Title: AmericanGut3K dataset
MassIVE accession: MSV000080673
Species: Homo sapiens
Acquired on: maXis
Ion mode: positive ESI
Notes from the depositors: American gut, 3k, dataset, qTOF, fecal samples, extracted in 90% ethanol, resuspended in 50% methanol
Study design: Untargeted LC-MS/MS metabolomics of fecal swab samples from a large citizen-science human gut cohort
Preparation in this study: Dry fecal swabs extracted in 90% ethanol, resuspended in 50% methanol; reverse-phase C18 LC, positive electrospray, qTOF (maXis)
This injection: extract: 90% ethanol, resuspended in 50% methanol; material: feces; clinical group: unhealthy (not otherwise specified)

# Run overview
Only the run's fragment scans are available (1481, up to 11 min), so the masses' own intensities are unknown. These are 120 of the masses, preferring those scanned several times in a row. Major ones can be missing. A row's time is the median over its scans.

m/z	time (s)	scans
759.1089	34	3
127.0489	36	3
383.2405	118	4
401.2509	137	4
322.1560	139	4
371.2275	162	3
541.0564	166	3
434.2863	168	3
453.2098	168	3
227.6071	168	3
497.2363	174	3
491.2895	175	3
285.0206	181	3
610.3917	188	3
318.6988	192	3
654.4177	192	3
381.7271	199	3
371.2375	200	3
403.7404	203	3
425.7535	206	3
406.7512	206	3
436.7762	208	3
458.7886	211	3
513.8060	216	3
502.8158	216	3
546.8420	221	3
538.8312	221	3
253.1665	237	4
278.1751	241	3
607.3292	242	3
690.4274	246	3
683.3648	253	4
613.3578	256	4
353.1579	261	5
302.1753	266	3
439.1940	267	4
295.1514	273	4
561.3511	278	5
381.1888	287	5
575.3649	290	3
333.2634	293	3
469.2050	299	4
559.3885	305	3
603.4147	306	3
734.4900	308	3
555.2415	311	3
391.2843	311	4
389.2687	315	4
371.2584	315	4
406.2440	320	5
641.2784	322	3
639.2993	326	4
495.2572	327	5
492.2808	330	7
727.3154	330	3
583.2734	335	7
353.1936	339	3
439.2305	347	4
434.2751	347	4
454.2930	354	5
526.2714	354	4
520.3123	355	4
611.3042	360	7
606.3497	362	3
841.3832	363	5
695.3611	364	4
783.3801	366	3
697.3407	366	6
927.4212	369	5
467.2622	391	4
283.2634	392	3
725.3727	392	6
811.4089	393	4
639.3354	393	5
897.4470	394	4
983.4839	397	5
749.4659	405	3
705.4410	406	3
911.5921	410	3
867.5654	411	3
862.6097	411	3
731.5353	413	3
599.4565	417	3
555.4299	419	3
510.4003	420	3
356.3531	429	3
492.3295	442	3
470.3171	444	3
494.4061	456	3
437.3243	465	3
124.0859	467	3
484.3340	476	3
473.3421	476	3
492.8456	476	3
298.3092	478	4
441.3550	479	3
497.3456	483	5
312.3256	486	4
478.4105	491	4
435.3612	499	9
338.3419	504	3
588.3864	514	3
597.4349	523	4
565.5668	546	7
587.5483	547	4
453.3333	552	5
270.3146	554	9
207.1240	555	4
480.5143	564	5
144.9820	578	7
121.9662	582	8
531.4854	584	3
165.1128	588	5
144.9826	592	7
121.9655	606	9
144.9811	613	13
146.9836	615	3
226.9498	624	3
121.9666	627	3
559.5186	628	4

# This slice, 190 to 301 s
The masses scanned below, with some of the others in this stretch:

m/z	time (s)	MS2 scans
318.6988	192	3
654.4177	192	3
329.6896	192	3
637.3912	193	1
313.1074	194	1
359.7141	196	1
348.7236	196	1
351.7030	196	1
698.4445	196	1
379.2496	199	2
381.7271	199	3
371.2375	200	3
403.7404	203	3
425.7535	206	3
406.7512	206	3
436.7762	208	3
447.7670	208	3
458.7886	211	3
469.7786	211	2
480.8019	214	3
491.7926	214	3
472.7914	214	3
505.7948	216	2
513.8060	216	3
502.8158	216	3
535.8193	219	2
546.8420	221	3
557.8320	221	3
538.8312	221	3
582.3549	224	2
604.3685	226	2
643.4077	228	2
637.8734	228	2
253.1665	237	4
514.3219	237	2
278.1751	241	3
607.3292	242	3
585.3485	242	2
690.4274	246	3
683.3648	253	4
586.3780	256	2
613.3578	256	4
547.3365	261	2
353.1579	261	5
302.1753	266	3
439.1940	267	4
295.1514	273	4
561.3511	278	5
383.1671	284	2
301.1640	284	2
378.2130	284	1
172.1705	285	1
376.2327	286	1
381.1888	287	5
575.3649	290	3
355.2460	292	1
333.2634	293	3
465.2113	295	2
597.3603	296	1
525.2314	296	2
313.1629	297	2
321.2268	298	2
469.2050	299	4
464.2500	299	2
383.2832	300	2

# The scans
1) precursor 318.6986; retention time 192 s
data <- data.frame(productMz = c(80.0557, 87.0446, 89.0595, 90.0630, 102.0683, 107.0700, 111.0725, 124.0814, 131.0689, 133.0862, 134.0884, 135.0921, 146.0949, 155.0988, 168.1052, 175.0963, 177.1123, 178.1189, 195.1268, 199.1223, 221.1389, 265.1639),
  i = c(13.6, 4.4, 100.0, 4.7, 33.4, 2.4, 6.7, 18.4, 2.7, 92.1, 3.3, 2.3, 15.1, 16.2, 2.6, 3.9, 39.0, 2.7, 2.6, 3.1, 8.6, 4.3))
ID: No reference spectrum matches. No formula scored well. By mass alone: 89.0595 C4H9O2+. Commonly read as 89.0595 (polyethylene glycol unit), though other structures fit.

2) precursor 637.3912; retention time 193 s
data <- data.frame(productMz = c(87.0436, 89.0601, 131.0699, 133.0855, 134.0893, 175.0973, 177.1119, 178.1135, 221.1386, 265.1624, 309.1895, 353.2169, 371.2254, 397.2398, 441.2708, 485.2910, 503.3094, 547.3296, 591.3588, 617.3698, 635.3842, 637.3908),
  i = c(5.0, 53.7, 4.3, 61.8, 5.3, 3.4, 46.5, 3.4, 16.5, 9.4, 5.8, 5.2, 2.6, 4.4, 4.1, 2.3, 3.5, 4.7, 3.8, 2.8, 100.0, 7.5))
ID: Tentatively HO-PEG14-OH, OCCOCCOCCOCCOCCOCCOCCOCCOCCOCCOCCOCCOCCOCCO (C28H58O15, [M+H]+). Estimated probability 0.55. Class: Organooxygen compounds. What was isolated is the M+2 isotope of that ion.

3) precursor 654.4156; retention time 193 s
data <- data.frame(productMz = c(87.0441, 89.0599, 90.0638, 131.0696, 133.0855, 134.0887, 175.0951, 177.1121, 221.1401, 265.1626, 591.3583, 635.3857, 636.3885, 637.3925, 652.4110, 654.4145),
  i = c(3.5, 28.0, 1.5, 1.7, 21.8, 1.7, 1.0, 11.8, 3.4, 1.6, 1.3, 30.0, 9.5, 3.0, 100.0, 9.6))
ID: Likely HO-PEG14-OH, OCCOCCOCCOCCOCCOCCOCCOCCOCCOCCOCCOCCOCCOCCO (C28H58O15, [M+NH4]+). What was isolated is the M+2 isotope of that ion. Estimated probability 0.70.

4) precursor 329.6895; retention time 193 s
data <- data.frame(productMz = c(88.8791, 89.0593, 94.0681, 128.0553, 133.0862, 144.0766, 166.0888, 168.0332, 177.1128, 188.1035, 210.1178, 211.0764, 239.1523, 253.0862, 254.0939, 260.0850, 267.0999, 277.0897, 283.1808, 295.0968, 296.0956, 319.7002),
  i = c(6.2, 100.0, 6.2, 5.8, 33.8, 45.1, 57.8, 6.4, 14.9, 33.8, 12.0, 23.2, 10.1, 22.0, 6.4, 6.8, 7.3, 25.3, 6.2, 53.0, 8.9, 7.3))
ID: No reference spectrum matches. No formula scored well. By mass alone: 89.0593 C4H9O2+. Commonly read as 89.0593 (polyethylene glycol unit), though other structures fit.

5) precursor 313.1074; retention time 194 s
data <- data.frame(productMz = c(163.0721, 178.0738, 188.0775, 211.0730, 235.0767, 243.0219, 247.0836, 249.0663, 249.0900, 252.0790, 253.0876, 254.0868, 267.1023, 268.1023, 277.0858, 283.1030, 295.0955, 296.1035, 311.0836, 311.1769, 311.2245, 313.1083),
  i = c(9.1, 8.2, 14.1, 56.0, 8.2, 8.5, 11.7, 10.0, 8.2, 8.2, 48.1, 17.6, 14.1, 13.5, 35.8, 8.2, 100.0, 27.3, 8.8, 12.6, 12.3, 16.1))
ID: Ion C18H17O5+, likely [M+H]+ of C18H16O5; structure open.

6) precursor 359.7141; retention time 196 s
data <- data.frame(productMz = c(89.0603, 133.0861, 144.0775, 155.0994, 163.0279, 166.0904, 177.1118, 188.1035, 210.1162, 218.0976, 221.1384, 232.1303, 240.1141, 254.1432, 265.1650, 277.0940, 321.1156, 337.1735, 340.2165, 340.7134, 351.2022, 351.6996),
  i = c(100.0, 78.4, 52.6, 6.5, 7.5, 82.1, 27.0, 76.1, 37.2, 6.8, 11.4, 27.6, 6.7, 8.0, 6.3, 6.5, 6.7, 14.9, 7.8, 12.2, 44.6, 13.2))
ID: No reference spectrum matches. No formula scored well. By mass alone: 133.0861 C6H13O3+, 89.0603 C4H9O2+. Commonly read as 133.0861 (polyethylene glycol unit), 89.0603 (polyethylene glycol unit), though other structures fit.

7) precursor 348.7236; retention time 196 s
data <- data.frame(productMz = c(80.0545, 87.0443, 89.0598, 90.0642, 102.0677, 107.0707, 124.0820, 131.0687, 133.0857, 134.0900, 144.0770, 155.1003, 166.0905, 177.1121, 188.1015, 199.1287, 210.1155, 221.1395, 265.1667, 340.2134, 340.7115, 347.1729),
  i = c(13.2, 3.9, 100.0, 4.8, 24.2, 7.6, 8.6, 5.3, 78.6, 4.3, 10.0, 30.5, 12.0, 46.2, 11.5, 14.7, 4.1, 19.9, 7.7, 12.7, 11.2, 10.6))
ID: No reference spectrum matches. No formula scored well. By mass alone: 107.0707 C4H11O3+, 89.0598 C4H9O2+. Commonly read as 89.0598 (polyethylene glycol unit), though other structures fit.

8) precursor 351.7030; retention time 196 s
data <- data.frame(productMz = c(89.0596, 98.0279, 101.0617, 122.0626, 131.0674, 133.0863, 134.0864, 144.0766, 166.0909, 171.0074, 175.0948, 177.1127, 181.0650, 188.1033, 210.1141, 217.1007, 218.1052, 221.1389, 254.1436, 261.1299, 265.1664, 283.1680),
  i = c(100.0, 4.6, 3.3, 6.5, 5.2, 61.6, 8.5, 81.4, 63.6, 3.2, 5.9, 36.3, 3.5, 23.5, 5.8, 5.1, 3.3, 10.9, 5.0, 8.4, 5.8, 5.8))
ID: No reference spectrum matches. No formula scored well. By mass alone: 133.0863 C6H13O3+, 89.0596 C4H9O2+. Commonly read as 133.0863 (polyethylene glycol unit), 89.0596 (polyethylene glycol unit), though other structures fit.

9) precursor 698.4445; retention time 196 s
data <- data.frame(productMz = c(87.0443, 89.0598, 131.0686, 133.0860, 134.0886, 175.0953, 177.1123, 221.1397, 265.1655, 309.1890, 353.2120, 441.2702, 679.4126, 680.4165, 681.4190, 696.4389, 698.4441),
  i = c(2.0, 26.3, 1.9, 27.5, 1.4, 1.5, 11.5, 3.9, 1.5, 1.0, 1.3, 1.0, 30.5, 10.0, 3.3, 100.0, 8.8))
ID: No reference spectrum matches. No formula scored well. By mass alone: 133.0860 C6H13O3+, 89.0598 C4H9O2+. Commonly read as 133.0860 (polyethylene glycol unit), 89.0598 (polyethylene glycol unit), though other structures fit.

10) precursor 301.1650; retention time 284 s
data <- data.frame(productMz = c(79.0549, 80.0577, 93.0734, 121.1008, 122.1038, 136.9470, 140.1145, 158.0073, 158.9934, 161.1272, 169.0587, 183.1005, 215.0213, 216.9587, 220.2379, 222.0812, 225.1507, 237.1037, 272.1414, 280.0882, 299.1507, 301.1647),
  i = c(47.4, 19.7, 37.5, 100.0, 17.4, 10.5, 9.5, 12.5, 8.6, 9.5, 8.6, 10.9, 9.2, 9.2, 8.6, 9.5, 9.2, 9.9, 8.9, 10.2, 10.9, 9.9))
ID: Ion C15H25O6+, likely [M+H]+ of C15H24O6; structure open. Estimated probability 0.81.
Assigned peaks: 79.0549 = C6H7+; 121.1008 = C9H13+ (loss of C6H12O6); 183.1005 = C10H15O3+ (loss of C5H10O3); 301.1647 = precursor

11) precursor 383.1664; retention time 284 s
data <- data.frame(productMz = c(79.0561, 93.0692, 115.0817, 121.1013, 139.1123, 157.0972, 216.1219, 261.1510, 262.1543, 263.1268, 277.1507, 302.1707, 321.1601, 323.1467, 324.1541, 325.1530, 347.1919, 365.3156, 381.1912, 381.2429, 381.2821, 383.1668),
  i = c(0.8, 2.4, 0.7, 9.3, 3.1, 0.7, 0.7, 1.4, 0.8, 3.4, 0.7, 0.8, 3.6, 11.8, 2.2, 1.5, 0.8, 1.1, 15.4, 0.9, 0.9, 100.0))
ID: Ion C17H28NaO8+, likely [M+Na]+ of C17H28O8; structure open. Estimated probability 0.95.
Assigned peaks: 93.0692 = C7H9+; 121.1013 = C9H13+; 139.1123 = C9H15O+; 263.1268 = C15H19O4+; 323.1467 = C15H24NaO6+ (loss of C2H4O2); 383.1668 = precursor

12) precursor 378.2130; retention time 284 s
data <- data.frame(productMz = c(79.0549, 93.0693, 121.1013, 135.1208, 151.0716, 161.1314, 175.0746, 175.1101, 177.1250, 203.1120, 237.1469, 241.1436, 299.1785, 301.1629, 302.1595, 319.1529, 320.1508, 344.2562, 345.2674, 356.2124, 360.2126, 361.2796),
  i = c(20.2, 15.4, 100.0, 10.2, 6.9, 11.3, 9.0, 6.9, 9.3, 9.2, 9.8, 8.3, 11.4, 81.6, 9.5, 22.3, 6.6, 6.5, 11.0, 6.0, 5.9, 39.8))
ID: Elutes with scan 11, and together they fit one molecule, C17H28O8, as [M+Na]+ there and [M+NH4]+ here. That would make the ion C17H32NO8+.
Assigned peaks: 79.0549 = C6H7+; 93.0693 = C7H9+; 121.1013 = C9H13+; 161.1314 = C12H17+; 175.0746 = C11H11O2+; 237.1469 = C14H21O3+; 241.1436 = C13H21O4+ (loss of C4H11NO4); 301.1629 = C15H25O6+ (loss of C2H7NO2); 302.1595 = C14H24NO6+ (loss of C3H8O2)

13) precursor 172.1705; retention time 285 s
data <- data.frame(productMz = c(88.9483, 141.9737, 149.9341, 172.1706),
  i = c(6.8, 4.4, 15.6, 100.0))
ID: Tentative composition C10H22NO+. This scan alone may not settle the call.

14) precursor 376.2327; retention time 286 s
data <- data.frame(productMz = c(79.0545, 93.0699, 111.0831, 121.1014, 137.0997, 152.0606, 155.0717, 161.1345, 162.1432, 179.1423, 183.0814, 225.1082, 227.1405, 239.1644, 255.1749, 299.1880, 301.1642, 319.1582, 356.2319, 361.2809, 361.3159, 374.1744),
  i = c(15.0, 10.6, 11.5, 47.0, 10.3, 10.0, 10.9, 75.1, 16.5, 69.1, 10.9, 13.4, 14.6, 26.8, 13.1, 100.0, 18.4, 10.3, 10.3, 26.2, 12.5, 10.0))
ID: Tentative composition C18H34NO7+.

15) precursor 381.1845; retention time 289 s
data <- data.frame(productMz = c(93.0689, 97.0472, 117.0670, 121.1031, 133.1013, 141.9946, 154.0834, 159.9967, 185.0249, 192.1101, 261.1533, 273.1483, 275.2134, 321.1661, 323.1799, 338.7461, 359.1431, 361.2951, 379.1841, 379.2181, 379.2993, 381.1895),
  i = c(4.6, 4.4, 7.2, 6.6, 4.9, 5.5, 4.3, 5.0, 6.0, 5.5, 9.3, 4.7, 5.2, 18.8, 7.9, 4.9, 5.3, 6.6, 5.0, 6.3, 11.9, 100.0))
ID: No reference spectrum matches. No formula scored well. By mass alone: 133.1013 C10H13+, 93.0689 C7H9+.

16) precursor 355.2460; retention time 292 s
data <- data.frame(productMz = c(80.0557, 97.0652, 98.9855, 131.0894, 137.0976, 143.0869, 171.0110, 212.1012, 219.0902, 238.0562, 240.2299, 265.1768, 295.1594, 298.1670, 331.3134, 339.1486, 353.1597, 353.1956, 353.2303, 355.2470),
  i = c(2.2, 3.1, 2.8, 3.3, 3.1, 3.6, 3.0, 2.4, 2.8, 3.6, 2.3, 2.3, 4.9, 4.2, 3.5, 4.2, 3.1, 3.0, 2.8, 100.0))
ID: The ion is C18H36NaO5+. Another ion of the same compound would help confirm this.

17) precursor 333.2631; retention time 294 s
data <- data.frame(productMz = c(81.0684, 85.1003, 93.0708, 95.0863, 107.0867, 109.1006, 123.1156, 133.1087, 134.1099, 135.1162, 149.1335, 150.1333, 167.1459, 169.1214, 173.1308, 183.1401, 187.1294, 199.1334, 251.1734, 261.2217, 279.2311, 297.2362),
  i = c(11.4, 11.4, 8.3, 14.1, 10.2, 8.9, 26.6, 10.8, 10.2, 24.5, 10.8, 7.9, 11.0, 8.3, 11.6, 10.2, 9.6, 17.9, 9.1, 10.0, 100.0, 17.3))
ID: Tentative composition C18H37O5+. Estimated probability 0.60.
Assigned peaks: 85.1003 = C6H13+; 95.0863 = C7H11+; 109.1006 = C8H13+; 123.1156 = C9H15+; 135.1162 = C10H15+; 169.1214 = C10H17O2+; 261.2217 = C18H29O+; 279.2311 = C18H31O2+ (loss of 3 H2O)

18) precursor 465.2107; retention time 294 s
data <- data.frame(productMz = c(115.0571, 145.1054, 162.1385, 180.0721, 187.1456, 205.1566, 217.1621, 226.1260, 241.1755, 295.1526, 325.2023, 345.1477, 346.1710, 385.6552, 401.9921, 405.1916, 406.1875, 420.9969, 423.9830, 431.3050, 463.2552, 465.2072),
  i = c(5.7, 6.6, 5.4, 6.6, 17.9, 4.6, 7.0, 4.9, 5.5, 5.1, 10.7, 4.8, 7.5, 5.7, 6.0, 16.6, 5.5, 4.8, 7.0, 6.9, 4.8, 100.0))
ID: Tentative composition C22H34NaO9+. This scan alone may not settle the call.

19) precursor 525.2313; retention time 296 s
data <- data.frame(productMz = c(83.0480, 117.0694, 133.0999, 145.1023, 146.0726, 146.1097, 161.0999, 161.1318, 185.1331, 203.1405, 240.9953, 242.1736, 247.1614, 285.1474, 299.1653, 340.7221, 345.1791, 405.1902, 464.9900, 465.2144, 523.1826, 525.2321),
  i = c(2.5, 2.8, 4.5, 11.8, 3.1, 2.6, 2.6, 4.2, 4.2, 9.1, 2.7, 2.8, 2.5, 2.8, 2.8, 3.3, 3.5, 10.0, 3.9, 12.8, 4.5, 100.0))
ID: Tentative composition C24H38NaO11+. This scan alone may not settle the call.

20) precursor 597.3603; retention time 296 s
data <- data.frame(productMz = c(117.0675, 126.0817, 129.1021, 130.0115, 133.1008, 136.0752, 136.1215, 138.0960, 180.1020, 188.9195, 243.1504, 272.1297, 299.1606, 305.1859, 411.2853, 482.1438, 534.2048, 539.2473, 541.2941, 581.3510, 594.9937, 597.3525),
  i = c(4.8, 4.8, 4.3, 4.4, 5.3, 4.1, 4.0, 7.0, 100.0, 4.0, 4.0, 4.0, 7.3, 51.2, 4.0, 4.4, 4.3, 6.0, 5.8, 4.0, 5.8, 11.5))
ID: Tentatively Stercobilinogen, CCC1C(=O)NC(Cc2[nH]c(Cc3[nH]c(CC4NC(=O)C(C)C4CC)c(C)c3CCC(=O)O)c(CCC(=O)O)c2C)C1C (C33H48N4O6, [M+H]+). This scan alone may not settle the call. Estimated probability 0.61.
Assigned peaks: 129.1021 = C6H13N2O+; 133.1008 = C10H13+; 136.0752 = C8H10NO+; 180.1020 = C10H14NO2+; 299.1606 = C14H23N2O5+; 305.1859 = C17H25N2O3+
Structure candidates for C33H48N4O6 [M+H]+, most likely first: Stercobilinogen, CCC1C(=O)NC(Cc2[nH]c(Cc3[nH]c(CC4NC(=O)C(C)C4CC)c(C)c3CCC(=O)O)c(CCC(=O)O)c2C)C1C, p=61%; none of these, p=39%

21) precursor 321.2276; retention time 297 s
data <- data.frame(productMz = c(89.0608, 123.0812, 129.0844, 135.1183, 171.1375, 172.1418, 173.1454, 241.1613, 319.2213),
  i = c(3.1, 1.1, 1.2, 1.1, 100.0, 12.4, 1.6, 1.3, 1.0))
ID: Likely 2-[2-[2-(2-hydroxyethoxy)ethoxy]ethoxy]ethyl octanoate, CCCCCCCC(=O)OCCOCCOCCOCCO (C16H32O6, [M+H]+). Estimated probability 0.81.
Assigned peaks: 171.1375 = C10H19O2+ (*CCOC(=O)CCCCCCC)
Structure candidates for C16H32O6 [M+H]+, most likely first: 2-[2-[2-(2-hydroxyethoxy)ethoxy]ethoxy]ethyl octanoate, CCCCCCCC(=O)OCCOCCOCCOCCO, p=81%; none of these, p=19%

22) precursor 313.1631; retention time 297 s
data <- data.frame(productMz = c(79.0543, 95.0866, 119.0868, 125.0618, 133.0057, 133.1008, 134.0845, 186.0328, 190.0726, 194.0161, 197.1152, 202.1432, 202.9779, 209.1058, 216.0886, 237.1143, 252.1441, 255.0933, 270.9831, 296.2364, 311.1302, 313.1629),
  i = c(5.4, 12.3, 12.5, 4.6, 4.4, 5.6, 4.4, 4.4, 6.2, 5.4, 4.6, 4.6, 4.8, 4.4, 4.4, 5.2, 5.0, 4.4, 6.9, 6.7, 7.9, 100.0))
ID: Tentative composition C14H26NaO6+. This scan alone may not settle the call.

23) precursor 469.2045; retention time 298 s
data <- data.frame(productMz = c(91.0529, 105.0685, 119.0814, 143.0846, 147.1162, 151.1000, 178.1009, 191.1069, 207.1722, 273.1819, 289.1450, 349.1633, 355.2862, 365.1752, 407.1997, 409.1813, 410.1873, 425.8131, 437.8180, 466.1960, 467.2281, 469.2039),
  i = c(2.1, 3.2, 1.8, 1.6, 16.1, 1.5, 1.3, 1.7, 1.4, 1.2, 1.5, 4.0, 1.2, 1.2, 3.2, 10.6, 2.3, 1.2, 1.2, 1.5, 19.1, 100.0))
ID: Tentative composition C21H34NaO10+. This scan alone may not settle the call. Estimated probability 0.84.
Assigned peaks: 143.0846 = C11H11+; 147.1162 = C11H15+; 191.1069 = C12H15O2+; 207.1722 = C12H24NaO+; 273.1819 = C16H26NaO2+ (loss of C5H8O8); 365.1752 = C14H30NaO9+ (loss of C7H4O); 409.1813 = C19H30NaO8+ (loss of C2H4O2); 469.2039 = precursor

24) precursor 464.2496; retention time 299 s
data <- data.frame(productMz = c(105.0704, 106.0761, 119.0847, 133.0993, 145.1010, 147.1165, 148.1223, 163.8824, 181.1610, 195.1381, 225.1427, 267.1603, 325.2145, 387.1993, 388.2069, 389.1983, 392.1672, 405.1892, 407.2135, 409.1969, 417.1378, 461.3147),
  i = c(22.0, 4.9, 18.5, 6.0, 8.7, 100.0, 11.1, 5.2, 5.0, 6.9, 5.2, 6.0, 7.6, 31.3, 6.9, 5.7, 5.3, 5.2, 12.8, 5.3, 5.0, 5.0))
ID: Tentative composition C21H38NO10+. Estimated probability 0.60.
Assigned peaks: 105.0704 = C8H9+; 119.0847 = C9H11+; 145.1010 = C11H13+; 147.1165 = C11H15+; 195.1381 = C12H19O2+; 387.1993 = C19H31O8+ (loss of C2H7NO2)

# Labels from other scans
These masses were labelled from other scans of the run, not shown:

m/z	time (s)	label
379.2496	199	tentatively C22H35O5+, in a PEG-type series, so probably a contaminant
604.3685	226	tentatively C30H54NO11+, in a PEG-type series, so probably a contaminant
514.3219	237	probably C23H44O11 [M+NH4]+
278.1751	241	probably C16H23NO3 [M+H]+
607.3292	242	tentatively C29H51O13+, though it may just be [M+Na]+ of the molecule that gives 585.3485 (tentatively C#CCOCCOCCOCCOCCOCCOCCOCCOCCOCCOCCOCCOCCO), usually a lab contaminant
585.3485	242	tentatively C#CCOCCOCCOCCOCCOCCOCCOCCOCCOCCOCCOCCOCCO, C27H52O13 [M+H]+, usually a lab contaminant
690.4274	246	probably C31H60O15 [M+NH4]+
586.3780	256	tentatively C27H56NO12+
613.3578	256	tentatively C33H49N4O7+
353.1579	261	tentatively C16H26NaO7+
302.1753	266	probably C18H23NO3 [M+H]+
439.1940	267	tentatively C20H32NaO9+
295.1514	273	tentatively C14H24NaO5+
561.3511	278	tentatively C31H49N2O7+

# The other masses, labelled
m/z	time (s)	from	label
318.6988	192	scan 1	not assigned
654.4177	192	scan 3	perhaps an isotope peak of C28H62NO15+, in a PEG-type series, so probably a contaminant
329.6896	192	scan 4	not assigned
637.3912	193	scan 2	perhaps an isotope peak of C28H59O15+
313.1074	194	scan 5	probably C18H16O5 [M+H]+
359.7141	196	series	likely an ethoxylated polymer, in a series 44.026 Da apart in neutral mass
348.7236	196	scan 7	not assigned
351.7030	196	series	likely an ethoxylated polymer, in a series 44.026 Da apart in neutral mass
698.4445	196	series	likely an ethoxylated polymer, in a series 44.026 Da apart in neutral mass
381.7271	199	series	likely an ethoxylated polymer, in a series 44.026 Da apart in neutral mass
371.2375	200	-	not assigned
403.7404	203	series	likely an ethoxylated polymer, in a series 44.026 Da apart in neutral mass
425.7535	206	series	likely an ethoxylated polymer, in a series 44.026 Da apart in neutral mass
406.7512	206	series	likely an ethoxylated polymer, in a series 44.026 Da apart in neutral mass
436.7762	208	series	likely an ethoxylated polymer, in a series 44.026 Da apart in neutral mass
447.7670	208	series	likely an ethoxylated polymer, in a series 44.026 Da apart in neutral mass
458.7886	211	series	likely an ethoxylated polymer, in a series 44.026 Da apart in neutral mass
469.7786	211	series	likely an ethoxylated polymer, in a series 44.026 Da apart in neutral mass
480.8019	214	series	likely an ethoxylated polymer, in a series 44.026 Da apart in neutral mass
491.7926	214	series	likely an ethoxylated polymer, in a series 44.026 Da apart in neutral mass
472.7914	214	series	likely an ethoxylated polymer, in a series 44.026 Da apart in neutral mass
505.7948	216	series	likely an ethoxylated polymer, in a series 44.026 Da apart in neutral mass
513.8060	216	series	likely an ethoxylated polymer, in a series 44.026 Da apart in neutral mass
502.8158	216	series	likely an ethoxylated polymer, in a series 44.026 Da apart in neutral mass
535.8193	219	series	likely an ethoxylated polymer, in a series 44.026 Da apart in neutral mass
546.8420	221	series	likely an ethoxylated polymer, in a series 44.026 Da apart in neutral mass
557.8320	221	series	likely an ethoxylated polymer, in a series 44.026 Da apart in neutral mass
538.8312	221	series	likely an ethoxylated polymer, in a series 44.026 Da apart in neutral mass
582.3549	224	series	likely an ethoxylated polymer, in a series 44.026 Da apart in neutral mass
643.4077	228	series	likely an ethoxylated polymer, in a series 44.026 Da apart in neutral mass
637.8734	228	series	likely an ethoxylated polymer, in a series 44.026 Da apart in neutral mass
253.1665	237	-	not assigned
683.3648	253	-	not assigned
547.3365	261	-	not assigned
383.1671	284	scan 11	probably C17H28O8 [M+Na]+
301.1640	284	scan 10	probably C15H24O6 [M+H]+
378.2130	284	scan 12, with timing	probably [M+NH4]+ of the molecule that gives 383.1671 (C17H28O8)
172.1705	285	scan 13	tentatively C10H22NO+
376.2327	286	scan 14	tentatively C18H34NO7+
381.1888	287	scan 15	not assigned
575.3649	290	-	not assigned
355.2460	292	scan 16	probably C18H36NaO5+
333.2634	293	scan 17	tentatively C18H37O5+
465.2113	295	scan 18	tentatively C22H34NaO9+
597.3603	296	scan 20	tentatively Stercobilinogen, C33H48N4O6 [M+H]+
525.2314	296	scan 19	tentatively C24H38NaO11+
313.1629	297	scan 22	tentatively C14H26NaO6+
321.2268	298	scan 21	likely 2-[2-[2-(2-hydroxyethoxy)ethoxy]ethoxy]ethyl octanoate, C16H32O6 [M+H]+, usually a lab contaminant
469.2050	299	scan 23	tentatively C21H34NaO10+
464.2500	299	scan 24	tentatively C21H38NO10+
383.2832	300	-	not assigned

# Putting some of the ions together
- At 284 s, 2 masses probably come from one molecule, C17H28O8: 383.1671 [M+Na]+ and 378.2130 [M+NH4]+.